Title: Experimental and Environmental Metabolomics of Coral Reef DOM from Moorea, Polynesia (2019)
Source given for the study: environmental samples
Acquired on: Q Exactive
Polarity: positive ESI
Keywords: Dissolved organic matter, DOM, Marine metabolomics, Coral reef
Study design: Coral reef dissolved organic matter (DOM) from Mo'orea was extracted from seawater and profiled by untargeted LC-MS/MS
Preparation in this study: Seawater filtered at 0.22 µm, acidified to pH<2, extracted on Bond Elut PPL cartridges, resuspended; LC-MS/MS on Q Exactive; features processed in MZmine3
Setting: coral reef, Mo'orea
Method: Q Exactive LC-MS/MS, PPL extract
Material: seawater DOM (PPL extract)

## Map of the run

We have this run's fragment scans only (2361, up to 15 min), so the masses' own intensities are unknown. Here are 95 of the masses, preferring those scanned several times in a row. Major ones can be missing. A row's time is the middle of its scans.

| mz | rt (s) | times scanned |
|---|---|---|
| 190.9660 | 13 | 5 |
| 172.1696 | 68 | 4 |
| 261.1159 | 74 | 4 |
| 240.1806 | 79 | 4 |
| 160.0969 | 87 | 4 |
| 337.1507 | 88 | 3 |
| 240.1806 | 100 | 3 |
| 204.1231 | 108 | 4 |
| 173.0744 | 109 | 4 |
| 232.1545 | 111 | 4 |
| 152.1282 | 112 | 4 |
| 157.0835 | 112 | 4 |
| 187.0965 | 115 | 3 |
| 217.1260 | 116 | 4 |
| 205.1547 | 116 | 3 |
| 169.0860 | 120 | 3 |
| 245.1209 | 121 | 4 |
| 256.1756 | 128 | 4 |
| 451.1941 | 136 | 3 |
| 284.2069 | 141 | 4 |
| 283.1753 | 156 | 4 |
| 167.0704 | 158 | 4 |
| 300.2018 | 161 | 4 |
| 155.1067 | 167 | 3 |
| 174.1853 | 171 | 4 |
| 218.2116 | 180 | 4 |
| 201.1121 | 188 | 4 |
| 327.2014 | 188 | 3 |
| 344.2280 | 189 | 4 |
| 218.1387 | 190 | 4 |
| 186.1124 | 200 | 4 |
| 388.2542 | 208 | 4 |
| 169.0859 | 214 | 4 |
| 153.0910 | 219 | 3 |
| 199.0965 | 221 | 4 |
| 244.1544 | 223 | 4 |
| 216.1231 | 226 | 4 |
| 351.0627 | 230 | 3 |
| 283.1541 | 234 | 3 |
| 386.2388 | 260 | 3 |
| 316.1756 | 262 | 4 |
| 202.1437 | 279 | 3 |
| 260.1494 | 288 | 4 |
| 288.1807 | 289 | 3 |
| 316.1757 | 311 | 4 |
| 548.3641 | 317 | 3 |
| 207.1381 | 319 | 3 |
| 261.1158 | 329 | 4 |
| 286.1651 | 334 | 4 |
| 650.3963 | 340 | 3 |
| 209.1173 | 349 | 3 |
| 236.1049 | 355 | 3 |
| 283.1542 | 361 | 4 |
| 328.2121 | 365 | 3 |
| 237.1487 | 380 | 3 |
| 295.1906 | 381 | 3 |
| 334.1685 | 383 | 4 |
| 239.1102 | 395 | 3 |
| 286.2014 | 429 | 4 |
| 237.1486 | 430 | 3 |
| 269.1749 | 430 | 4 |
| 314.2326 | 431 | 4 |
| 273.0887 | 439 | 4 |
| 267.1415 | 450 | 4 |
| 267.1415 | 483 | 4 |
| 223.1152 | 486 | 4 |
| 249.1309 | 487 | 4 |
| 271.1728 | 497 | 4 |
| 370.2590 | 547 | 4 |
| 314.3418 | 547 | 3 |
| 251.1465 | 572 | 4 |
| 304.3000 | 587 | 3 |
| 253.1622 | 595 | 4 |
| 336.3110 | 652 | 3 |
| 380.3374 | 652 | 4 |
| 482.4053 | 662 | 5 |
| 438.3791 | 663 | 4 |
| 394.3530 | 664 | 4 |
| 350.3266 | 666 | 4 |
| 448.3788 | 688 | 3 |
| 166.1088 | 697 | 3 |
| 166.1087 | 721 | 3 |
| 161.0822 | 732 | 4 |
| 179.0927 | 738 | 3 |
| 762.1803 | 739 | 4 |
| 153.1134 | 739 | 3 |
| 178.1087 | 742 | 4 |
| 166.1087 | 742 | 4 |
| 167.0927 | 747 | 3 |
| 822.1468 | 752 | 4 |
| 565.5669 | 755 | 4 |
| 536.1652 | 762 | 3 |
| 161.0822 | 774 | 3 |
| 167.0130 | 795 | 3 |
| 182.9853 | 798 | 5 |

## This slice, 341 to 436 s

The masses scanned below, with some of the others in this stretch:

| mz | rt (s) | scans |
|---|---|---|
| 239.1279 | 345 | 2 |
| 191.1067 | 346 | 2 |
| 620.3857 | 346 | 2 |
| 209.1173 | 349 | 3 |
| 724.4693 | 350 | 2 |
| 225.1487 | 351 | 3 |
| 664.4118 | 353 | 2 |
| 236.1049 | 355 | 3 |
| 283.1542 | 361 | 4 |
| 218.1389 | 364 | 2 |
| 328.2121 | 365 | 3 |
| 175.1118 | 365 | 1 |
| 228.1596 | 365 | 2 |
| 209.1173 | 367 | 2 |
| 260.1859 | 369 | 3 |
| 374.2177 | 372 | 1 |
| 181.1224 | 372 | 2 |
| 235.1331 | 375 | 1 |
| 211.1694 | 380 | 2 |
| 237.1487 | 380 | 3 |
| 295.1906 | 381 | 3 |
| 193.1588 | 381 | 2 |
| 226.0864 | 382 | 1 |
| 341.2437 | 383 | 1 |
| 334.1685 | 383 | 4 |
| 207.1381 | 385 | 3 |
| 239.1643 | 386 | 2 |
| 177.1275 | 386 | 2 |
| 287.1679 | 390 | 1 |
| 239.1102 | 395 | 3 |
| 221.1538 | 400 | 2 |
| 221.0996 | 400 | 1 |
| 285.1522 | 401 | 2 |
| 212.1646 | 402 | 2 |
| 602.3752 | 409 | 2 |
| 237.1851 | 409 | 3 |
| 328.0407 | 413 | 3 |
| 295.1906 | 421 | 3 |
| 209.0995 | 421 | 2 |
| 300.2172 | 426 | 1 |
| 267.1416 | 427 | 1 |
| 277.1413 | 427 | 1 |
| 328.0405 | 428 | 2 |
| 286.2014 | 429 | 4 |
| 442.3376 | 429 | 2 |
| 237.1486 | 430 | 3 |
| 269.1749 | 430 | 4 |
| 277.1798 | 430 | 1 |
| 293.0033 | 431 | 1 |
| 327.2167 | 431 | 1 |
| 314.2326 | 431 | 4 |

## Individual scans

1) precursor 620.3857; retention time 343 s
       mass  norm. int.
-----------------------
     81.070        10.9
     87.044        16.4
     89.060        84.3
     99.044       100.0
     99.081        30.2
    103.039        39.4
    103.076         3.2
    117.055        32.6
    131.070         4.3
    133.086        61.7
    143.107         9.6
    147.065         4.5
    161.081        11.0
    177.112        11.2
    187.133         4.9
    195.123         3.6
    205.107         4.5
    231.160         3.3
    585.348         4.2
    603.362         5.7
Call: Likely formula C27H54O14 ([M+NH4]+, ion C27H58NO14+).
Peak formulas, by exact mass:
  m/z 585.348 C27H53O13+ loss of H2O + NH3
  m/z 205.107 C9H17O5+
  m/z 187.133 C10H19O3+
  m/z 177.112 C8H17O4+
  m/z 161.081 C7H13O4+
  m/z 147.065 C6H11O4+
  m/z 143.107 C8H15O2+
  m/z 133.086 C6H13O3+
  m/z 131.070 C6H11O3+
  m/z 117.055 C5H9O3+
  m/z 103.039 C4H7O3+
  m/z 99.081 C6H11O+
  m/z 99.044 C5H7O2+
  m/z 89.060 C4H9O2+
  m/z 87.044 C4H7O2+
  m/z 81.070 C6H9+

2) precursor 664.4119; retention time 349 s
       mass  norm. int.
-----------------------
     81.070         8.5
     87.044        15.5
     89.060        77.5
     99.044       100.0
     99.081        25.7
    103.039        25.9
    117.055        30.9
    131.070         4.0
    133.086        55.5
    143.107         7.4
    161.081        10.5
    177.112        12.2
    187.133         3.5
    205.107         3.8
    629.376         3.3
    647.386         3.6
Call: Likely formula C29H58O15 ([M+NH4]+, ion C29H62NO15+).
Peak formulas, by exact mass:
  m/z 177.112 C8H17O4+
  m/z 161.081 C7H13O4+
  m/z 143.107 C8H15O2+
  m/z 133.086 C6H13O3+
  m/z 131.070 C6H11O3+
  m/z 117.055 C5H9O3+
  m/z 103.039 C4H7O3+
  m/z 99.081 C6H11O+
  m/z 99.044 C5H7O2+
  m/z 89.060 C4H9O2+
  m/z 87.044 C4H7O2+
  m/z 81.070 C6H9+

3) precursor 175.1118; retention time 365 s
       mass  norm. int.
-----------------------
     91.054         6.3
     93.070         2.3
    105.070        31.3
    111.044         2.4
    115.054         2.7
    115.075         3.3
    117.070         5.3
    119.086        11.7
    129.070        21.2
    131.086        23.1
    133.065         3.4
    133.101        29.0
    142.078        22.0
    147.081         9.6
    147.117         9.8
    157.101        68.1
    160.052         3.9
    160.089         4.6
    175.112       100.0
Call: The ion is C12H15O+.
Peak formulas, by exact mass:
  m/z 175.112 C12H15O+ precursor
  m/z 157.101 C12H13+ loss of H2O
  m/z 147.117 C11H15+ loss of CO
  m/z 147.081 C10H11O+ loss of C2H4
  m/z 142.078 C11H10+•
  m/z 133.101 C10H13+ loss of C2H2O
  m/z 133.065 C9H9O+ loss of C3H6
  m/z 131.086 C10H11+ loss of C2H4O
  m/z 129.070 C10H9+ loss of C2H6O
  m/z 119.086 C9H11+ loss of C3H4O
  m/z 117.070 C9H9+ loss of C3H6O
  m/z 105.070 C8H9+ loss of C4H6O
  m/z 91.054 C7H7+ loss of C5H8O

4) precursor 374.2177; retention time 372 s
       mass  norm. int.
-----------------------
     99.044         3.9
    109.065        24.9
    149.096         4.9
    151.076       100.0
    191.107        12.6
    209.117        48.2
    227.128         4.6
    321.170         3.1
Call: The ion is C18H32NO7+.
Peak formulas, by exact mass:
  m/z 227.128 C12H19O4+
  m/z 209.117 C12H17O3+
  m/z 191.107 C12H15O2+
  m/z 151.076 C9H11O2+
  m/z 149.096 C10H13O+
  m/z 109.065 C7H9O+

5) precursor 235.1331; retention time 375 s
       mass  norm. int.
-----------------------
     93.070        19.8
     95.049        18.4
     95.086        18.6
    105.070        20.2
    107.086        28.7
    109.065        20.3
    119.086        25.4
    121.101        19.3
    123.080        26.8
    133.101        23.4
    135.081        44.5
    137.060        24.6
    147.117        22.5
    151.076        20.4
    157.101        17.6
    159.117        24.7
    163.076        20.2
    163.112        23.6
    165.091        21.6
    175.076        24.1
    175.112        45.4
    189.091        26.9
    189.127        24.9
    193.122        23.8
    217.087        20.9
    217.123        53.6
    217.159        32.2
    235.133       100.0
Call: Losses from the precursor: H2O to 217.123, CH2O2 to 189.127, C2H6O to 189.091, C2H4O2 to 175.112. Small ions: 165.091 C10H13O2+, 163.112 C11H15O+, 159.117 C12H15+, 157.101 C12H13+, 151.076 C9H11O2+, 147.117 C11H15+, 137.060 C8H9O2+, 135.081 C9H11O+, 133.101 C10H13+, 123.080 C8H11O+, 121.101 C9H13+, 119.086 C9H11+, 109.065 C7H9O+, 107.086 C8H11+, 105.070 C8H9+, 95.086 C7H11+, 95.049 C6H7O+, 93.070 C7H9+.

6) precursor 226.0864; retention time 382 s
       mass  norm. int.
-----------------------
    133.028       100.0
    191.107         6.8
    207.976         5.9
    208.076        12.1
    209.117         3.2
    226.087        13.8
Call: Likely formula C14H11NO2 ([M+H]+, ion C14H12NO2+).
Peak formulas, by exact mass:
  m/z 226.087 C14H12NO2+ precursor
  m/z 208.076 C14H10NO+ loss of H2O
  m/z 133.028 C8H5O2+ loss of C6H7N

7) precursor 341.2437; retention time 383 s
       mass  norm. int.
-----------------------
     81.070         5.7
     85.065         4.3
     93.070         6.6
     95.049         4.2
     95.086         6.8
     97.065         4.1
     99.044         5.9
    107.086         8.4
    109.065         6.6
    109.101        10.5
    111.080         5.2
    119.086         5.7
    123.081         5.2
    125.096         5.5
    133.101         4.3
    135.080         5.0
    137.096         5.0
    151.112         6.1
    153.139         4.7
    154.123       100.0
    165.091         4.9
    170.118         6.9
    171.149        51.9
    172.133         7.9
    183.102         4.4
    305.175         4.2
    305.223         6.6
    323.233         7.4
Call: Likely formula C18H32N2O4 ([M+H]+, ion C18H33N2O4+).
Peak formulas, by exact mass:
  m/z 323.233 C18H31N2O3+ loss of H2O
  m/z 305.223 C18H29N2O2+ loss of 2 H2O
  m/z 183.102 C10H15O3+
  m/z 172.133 C9H18NO2+
  m/z 171.149 C9H19N2O+
  m/z 170.118 C9H16NO2+
  m/z 165.091 C10H13O2+
  m/z 154.123 C9H16NO+
  m/z 153.139 C9H17N2+
  m/z 151.112 C10H15O+
  m/z 137.096 C9H13O+
  m/z 135.080 C9H11O+
  m/z 133.101 C10H13+
  m/z 125.096 C8H13O+
  m/z 123.081 C8H11O+
  m/z 119.086 C9H11+
  m/z 111.080 C7H11O+
  m/z 109.101 C8H13+
  m/z 109.065 C7H9O+
  m/z 107.086 C8H11+
  m/z 99.044 C5H7O2+
  m/z 97.065 C6H9O+
  m/z 95.086 C7H11+
  m/z 95.049 C6H7O+
  m/z 93.070 C7H9+
  m/z 85.065 C5H9O+
  m/z 81.070 C6H9+

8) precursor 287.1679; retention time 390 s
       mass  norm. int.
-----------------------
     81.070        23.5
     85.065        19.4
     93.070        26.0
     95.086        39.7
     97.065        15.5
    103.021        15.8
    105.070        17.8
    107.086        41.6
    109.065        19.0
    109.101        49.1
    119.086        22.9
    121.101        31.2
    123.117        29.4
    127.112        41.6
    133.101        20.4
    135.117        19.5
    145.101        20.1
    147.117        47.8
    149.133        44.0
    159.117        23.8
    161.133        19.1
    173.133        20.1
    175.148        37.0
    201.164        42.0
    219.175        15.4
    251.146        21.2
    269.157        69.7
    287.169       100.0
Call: Ion formula probably C15H27O3S+. This scan alone may not settle the call.
Peak formulas, by exact mass:
  m/z 287.169 C15H27O3S+ precursor
  m/z 269.157 C15H25O2S+ loss of H2O
  m/z 251.146 C15H23OS+ loss of 2 H2O
  m/z 219.175 C15H23O+
  m/z 201.164 C15H21+
  m/z 175.148 C13H19+
  m/z 173.133 C13H17+
  m/z 161.133 C12H17+
  m/z 159.117 C12H15+
  m/z 149.133 C11H17+
  m/z 147.117 C11H15+
  m/z 145.101 C11H13+
  m/z 135.117 C10H15+
  m/z 133.101 C10H13+
  m/z 127.112 C8H15O+
  m/z 123.117 C9H15+
  m/z 121.101 C9H13+
  m/z 119.086 C9H11+
  m/z 109.101 C8H13+
  m/z 109.065 C7H9O+
  m/z 107.086 C8H11+
  m/z 105.070 C8H9+
  m/z 103.021 C4H7OS+
  m/z 97.065 C6H9O+
  m/z 95.086 C7H11+
  m/z 93.070 C7H9+
  m/z 85.065 C5H9O+
  m/z 81.070 C6H9+

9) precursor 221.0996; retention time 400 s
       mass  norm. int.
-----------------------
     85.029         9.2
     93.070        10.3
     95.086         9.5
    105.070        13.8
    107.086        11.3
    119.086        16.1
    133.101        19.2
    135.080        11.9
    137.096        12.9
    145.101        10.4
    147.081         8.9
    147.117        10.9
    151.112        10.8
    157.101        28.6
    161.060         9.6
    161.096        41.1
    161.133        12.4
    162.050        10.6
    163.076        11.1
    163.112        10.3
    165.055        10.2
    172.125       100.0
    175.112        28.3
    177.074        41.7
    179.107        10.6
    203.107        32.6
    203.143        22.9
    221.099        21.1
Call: Ion formula probably C13H17OS+.
Peak formulas, by exact mass:
  m/z 221.099 C13H17OS+ precursor
  m/z 177.074 C11H13S+ loss of C2H4O
  m/z 175.112 C12H15O+ loss of CH2S
  m/z 172.125 C13H16+•
  m/z 163.112 C11H15O+ loss of C2H2S
  m/z 162.050 C10H10S+•
  m/z 161.133 C12H17+ loss of COS
  m/z 161.096 C11H13O+ loss of C2H4S
  m/z 157.101 C12H13+ loss of CH4OS
  m/z 151.112 C10H15O+ loss of C3H2S
  m/z 147.117 C11H15+ loss of C2H2OS
  m/z 147.081 C10H11O+ loss of C3H6S
  m/z 145.101 C11H13+ loss of C2H4OS
  m/z 137.096 C9H13O+ loss of C4H4S
  m/z 135.080 C9H11O+ loss of C4H6S
  m/z 133.101 C10H13+ loss of C3H4OS
  m/z 119.086 C9H11+
  m/z 107.086 C8H11+
  m/z 105.070 C8H9+
  m/z 95.086 C7H11+
  m/z 93.070 C7H9+

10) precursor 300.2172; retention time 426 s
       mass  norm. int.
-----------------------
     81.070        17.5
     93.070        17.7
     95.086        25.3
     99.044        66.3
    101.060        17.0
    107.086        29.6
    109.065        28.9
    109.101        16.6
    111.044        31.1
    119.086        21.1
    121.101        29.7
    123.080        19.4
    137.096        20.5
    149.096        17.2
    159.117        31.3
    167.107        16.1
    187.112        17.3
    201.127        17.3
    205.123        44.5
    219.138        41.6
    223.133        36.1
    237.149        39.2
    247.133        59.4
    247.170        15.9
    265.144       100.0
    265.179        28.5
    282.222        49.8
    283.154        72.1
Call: Ion formula probably C16H30NO4+. This scan alone may not settle the call.
Peak formulas, by exact mass:
  m/z 265.179 C16H25O3+ loss of H2O + NH3
  m/z 247.170 C16H23O2+ loss of 2 H2O + NH3
  m/z 237.149 C14H21O3+
  m/z 223.133 C13H19O3+
  m/z 219.138 C14H19O2+
  m/z 205.123 C13H17O2+
  m/z 201.127 C14H17O+
  m/z 187.112 C13H15O+
  m/z 167.107 C10H15O2+
  m/z 159.117 C12H15+
  m/z 149.096 C10H13O+
  m/z 137.096 C9H13O+
  m/z 123.080 C8H11O+
  m/z 121.101 C9H13+
  m/z 119.086 C9H11+
  m/z 111.044 C6H7O2+
  m/z 109.101 C8H13+
  m/z 109.065 C7H9O+
  m/z 107.086 C8H11+
  m/z 101.060 C5H9O2+
  m/z 99.044 C5H7O2+
  m/z 95.086 C7H11+
  m/z 93.070 C7H9+
  m/z 81.070 C6H9+

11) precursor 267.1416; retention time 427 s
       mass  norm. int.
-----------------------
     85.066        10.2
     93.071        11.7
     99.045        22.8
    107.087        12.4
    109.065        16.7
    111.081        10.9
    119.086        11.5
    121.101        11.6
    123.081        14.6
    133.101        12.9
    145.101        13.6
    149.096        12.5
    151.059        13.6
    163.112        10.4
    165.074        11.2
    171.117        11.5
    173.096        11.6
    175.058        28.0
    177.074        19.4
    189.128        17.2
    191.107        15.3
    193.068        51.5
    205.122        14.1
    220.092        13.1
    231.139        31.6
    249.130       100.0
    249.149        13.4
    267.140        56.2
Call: Small ions: 163.112 C11H15O+, 149.096 C10H13O+, 145.101 C11H13+, 133.101 C10H13+, 123.081 C8H11O+, 121.101 C9H13+, 119.086 C9H11+, 111.081 C7H11O+, 109.065 C7H9O+.

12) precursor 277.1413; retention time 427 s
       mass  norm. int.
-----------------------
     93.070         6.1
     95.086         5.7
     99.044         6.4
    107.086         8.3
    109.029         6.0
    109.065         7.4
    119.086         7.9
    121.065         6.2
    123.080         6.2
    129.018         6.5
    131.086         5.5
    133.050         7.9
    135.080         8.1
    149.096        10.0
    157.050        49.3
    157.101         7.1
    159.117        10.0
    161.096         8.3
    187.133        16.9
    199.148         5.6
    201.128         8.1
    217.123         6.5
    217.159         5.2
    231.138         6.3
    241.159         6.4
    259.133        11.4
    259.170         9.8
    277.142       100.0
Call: Likely formula C14H22O4 ([M+Na]+, ion C14H22NaO4+). This scan alone may not settle the call.
Peak formulas, by exact mass:
  m/z 277.142 C14H22NaO4+ precursor
  m/z 217.123 C14H17O2+
  m/z 201.128 C14H17O+
  m/z 187.133 C10H19O3+ loss of C4H3NaO
  m/z 161.096 C11H13O+
  m/z 159.117 C12H15+
  m/z 157.101 C12H13+
  m/z 157.050 C7H9O4+
  m/z 149.096 C10H13O+
  m/z 135.080 C9H11O+
  m/z 133.050 C5H9O4+
  m/z 131.086 C10H11+
  m/z 129.018 C5H5O4+
  m/z 123.080 C8H11O+
  m/z 121.065 C8H9O+
  m/z 119.086 C9H11+
  m/z 109.065 C7H9O+
  m/z 109.029 C6H5O2+
  m/z 107.086 C8H11+
  m/z 99.044 C5H7O2+
  m/z 95.086 C7H11+
  m/z 93.070 C7H9+

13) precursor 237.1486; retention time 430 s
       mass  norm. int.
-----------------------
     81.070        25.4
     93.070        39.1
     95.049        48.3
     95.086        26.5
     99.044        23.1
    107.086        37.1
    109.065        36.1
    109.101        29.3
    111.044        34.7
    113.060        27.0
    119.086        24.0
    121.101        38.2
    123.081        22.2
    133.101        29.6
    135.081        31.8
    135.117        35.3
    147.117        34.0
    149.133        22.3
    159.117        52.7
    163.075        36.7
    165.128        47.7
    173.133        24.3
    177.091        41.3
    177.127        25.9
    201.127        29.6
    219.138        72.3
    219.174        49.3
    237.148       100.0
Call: Likely formula C14H20O3 ([M+H]+, ion C14H21O3+).
Peak formulas, by exact mass:
  m/z 237.148 C14H21O3+ precursor
  m/z 219.138 C14H19O2+ loss of H2O
  m/z 201.127 C14H17O+ loss of 2 H2O
  m/z 177.127 C12H17O+ loss of C2H4O2
  m/z 177.091 C11H13O2+ loss of C3H8O
  m/z 173.133 C13H17+ loss of CH2O2 + H2O
  m/z 165.128 C11H17O+ loss of C3H4O2
  m/z 163.075 C10H11O2+ loss of C4H10O
  m/z 159.117 C12H15+ loss of C2H6O3
  m/z 149.133 C11H17+ loss of C3H4O3
  m/z 147.117 C11H15+ loss of C3H6O3
  m/z 135.117 C10H15+
  m/z 135.081 C9H11O+
  m/z 133.101 C10H13+
  m/z 123.081 C8H11O+
  m/z 121.101 C9H13+
  m/z 119.086 C9H11+
  m/z 113.060 C6H9O2+
  m/z 111.044 C6H7O2+
  m/z 109.101 C8H13+
  m/z 109.065 C7H9O+
  m/z 107.086 C8H11+
  m/z 99.044 C5H7O2+
  m/z 95.086 C7H11+
  m/z 95.049 C6H7O+
  m/z 93.070 C7H9+
  m/z 81.070 C6H9+

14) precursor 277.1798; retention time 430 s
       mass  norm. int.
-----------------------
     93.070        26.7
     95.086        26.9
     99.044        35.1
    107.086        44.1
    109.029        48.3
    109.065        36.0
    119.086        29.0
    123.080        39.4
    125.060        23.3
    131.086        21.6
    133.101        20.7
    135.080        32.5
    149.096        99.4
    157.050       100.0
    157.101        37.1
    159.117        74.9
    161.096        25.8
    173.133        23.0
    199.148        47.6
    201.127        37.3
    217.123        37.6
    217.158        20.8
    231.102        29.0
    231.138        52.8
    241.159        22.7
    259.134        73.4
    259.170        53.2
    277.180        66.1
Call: The ion is C17H25O3+.
Peak formulas, by exact mass:
  m/z 277.180 C17H25O3+ precursor
  m/z 259.170 C17H23O2+ loss of H2O
  m/z 241.159 C17H21O+ loss of 2 H2O
  m/z 231.138 C15H19O2+ loss of C2H6O
  m/z 217.158 C15H21O+ loss of C2H4O2
  m/z 217.123 C14H17O2+ loss of C3H8O
  m/z 201.127 C14H17O+ loss of C3H8O2
  m/z 199.148 C15H19+ loss of C2H6O3
  m/z 173.133 C13H17+
  m/z 161.096 C11H13O+
  m/z 159.117 C12H15+
  m/z 157.101 C12H13+
  m/z 149.096 C10H13O+
  m/z 135.080 C9H11O+
  m/z 133.101 C10H13+
  m/z 131.086 C10H11+
  m/z 125.060 C7H9O2+
  m/z 123.080 C8H11O+
  m/z 119.086 C9H11+
  m/z 109.065 C7H9O+
  m/z 109.029 C6H5O2+
  m/z 107.086 C8H11+
  m/z 99.044 C5H7O2+
  m/z 95.086 C7H11+
  m/z 93.070 C7H9+

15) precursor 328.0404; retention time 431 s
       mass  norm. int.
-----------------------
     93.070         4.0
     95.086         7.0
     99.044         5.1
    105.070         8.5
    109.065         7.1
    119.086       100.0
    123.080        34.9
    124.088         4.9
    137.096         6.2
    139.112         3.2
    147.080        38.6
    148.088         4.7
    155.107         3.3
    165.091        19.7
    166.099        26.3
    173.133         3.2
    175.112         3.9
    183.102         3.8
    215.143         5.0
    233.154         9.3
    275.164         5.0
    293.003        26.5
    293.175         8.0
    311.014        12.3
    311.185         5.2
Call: Losses from the precursor: NH3 to 311.014, H2O + NH3 to 293.003. Small ions: 123.080 C8H11O+, 119.086 C9H11+, 109.065 C7H9O+, 105.070 C8H9+, 99.044 C5H7O2+, 95.086 C7H11+. Candidate ion formulas, none certain: C14H15ClNO4S+, score 0.38.

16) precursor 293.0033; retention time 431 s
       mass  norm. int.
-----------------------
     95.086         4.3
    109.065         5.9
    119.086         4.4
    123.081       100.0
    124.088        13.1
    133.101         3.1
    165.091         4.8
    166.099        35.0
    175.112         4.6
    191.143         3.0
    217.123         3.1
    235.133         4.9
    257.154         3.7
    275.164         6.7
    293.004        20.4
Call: Unknown.

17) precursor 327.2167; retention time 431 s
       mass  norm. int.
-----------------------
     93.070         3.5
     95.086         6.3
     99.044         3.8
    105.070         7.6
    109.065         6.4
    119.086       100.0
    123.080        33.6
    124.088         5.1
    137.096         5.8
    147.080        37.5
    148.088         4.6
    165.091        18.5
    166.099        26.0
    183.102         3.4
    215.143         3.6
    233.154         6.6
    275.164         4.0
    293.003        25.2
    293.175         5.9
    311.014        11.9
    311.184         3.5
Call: Likely formula C18H30O5 ([M+H]+, ion C18H31O5+).
Ranked candidates for C18H30O5 [M+H]+:
  CC1CCC2C(C)C(CCCO)OC3OC4(C)CCC1C32OO4, p=0.10
  [1-(furan-3-yl)-5,6-dihydroxyhexyl] octanoate, CCCCCCCC(=O)OC(CCCC(O)CO)c1ccoc1, p=0.06
  not listed, p=0.84
Peak formulas, by exact mass:
  m/z 293.175 C17H25O4+
  m/z 233.154 C15H21O2+
  m/z 166.099 C10H14O2+•
  m/z 165.091 C10H13O2+
  m/z 147.080 C10H11O+
  m/z 137.096 C9H13O+
  m/z 123.080 C8H11O+
  m/z 119.086 C9H11+
  m/z 109.065 C7H9O+
  m/z 105.070 C8H9+
  m/z 95.086 C7H11+

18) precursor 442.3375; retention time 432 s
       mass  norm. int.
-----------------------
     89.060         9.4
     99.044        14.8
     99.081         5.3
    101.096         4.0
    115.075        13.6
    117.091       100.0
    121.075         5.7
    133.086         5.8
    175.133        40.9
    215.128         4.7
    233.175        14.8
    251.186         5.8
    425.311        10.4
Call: Likely PPG (7), CC(O)COC(C)COC(C)COC(C)COC(C)COC(C)COC(C)CO or a close isomer (C21H44O8, [M+NH4]+). Likely class: Organooxygen compounds.
Ranked candidates for C21H44O8 [M+NH4]+:
  PPG (7), CC(O)COC(C)COC(C)COC(C)COC(C)COC(C)COC(C)CO, p=0.43
  OCCCOCCCOCCCOCCCOCCCOCCCOCCCO, p=0.10
  CC(O)COCC(C)OCC(C)OCC(C)OCC(C)OCC(C)OCC(C)O, p=0.07
  not listed, p=0.40
Peak formulas, by exact mass:
  m/z 425.311 C21H45O8+ loss of NH3
  m/z 251.186 C12H27O5+
  m/z 233.175 C12H25O4+
  m/z 215.128 C11H19O4+
  m/z 175.133 C9H19O3+
  m/z 133.086 C6H13O3+
  m/z 117.091 C6H13O2+
  m/z 115.075 C6H11O2+
  m/z 99.081 C6H11O+
  m/z 99.044 C5H7O2+
  m/z 89.060 C4H9O2+

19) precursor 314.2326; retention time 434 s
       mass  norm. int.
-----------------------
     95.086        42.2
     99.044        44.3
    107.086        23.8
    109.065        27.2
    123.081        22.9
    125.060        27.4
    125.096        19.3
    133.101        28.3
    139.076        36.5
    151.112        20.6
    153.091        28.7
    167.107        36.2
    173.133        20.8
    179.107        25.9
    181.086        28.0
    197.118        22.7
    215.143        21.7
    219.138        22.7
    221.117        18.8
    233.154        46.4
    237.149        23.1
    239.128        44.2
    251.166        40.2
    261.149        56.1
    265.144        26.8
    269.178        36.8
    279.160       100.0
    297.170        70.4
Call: Ion formula probably C17H32NO4+. This scan alone may not settle the call.
Peak formulas, by exact mass:
  m/z 237.149 C14H21O3+
  m/z 233.154 C15H21O2+
  m/z 219.138 C14H19O2+
  m/z 215.143 C15H19O+
  m/z 197.118 C11H17O3+
  m/z 167.107 C10H15O2+
  m/z 153.091 C9H13O2+
  m/z 151.112 C10H15O+
  m/z 139.076 C8H11O2+
  m/z 133.101 C10H13+
  m/z 125.096 C8H13O+
  m/z 125.060 C7H9O2+
  m/z 123.081 C8H11O+
  m/z 109.065 C7H9O+
  m/z 107.086 C8H11+
  m/z 99.044 C5H7O2+
  m/z 95.086 C7H11+

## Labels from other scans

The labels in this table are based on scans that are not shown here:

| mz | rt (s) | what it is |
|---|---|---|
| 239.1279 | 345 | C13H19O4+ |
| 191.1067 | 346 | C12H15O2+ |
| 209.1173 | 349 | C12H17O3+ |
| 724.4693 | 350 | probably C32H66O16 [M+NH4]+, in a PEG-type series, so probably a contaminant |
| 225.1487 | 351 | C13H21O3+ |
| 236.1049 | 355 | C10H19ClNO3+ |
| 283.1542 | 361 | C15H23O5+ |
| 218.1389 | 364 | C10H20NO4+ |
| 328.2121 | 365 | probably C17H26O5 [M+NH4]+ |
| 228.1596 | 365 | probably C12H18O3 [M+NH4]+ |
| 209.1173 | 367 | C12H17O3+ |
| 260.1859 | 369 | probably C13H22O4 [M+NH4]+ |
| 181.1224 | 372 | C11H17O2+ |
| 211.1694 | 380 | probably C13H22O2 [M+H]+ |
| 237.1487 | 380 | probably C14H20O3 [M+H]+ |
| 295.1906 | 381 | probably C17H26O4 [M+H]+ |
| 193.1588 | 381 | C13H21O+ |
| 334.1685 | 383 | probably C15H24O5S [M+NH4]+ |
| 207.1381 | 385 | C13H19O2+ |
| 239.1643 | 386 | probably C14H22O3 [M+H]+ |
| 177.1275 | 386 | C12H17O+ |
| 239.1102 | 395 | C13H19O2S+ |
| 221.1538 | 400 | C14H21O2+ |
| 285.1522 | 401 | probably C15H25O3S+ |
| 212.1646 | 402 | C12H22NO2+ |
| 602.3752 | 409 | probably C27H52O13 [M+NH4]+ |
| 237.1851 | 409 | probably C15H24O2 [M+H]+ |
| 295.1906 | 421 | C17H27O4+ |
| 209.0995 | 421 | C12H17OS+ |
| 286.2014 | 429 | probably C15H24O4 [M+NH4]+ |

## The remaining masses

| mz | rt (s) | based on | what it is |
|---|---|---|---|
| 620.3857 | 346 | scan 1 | probably C27H54O14 [M+NH4]+, in a PEG-type series, so probably a contaminant |
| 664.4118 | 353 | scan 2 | probably C29H58O15 [M+NH4]+, in a PEG-type series, so probably a contaminant |
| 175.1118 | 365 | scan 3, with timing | probably [M+H-2H2O]+ of the molecule that gives 228.1596 (C12H18O3) |
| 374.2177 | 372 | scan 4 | C18H32NO7+ |
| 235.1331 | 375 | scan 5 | unknown |
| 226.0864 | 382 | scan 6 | probably C14H11NO2 [M+H]+ |
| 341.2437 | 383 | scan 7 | probably C18H32N2O4 [M+H]+ |
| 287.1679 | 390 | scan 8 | tentatively C15H27O3S+ |
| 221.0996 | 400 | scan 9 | tentatively C13H17OS+ |
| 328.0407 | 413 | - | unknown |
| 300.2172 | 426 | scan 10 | tentatively C16H30NO4+ |
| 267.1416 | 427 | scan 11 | unknown |
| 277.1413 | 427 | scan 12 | probably C14H22O4 [M+Na]+ |
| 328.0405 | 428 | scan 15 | unknown |
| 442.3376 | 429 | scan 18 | likely PPG (7) or an isomer, C21H44O8 [M+NH4]+, usually a lab contaminant |
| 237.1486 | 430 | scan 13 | probably C14H20O3 [M+H]+ |
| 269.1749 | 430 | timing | probably [M+H]+ of the molecule that gives 286.2014 (C15H24O4) |
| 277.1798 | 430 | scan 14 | C17H25O3+ |
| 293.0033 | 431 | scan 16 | unknown |
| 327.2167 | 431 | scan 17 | probably C18H30O5 [M+H]+ |
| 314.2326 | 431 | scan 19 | tentatively C17H32NO4+ |

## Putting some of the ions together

- At 365 s, 2 masses probably come from one molecule, C12H18O3: 228.1596 [M+NH4]+ and 175.1118 [M+H-2H2O]+.
- At 429 s, 2 masses probably come from one molecule, C15H24O4: 286.2014 [M+NH4]+ and 269.1749 [M+H]+.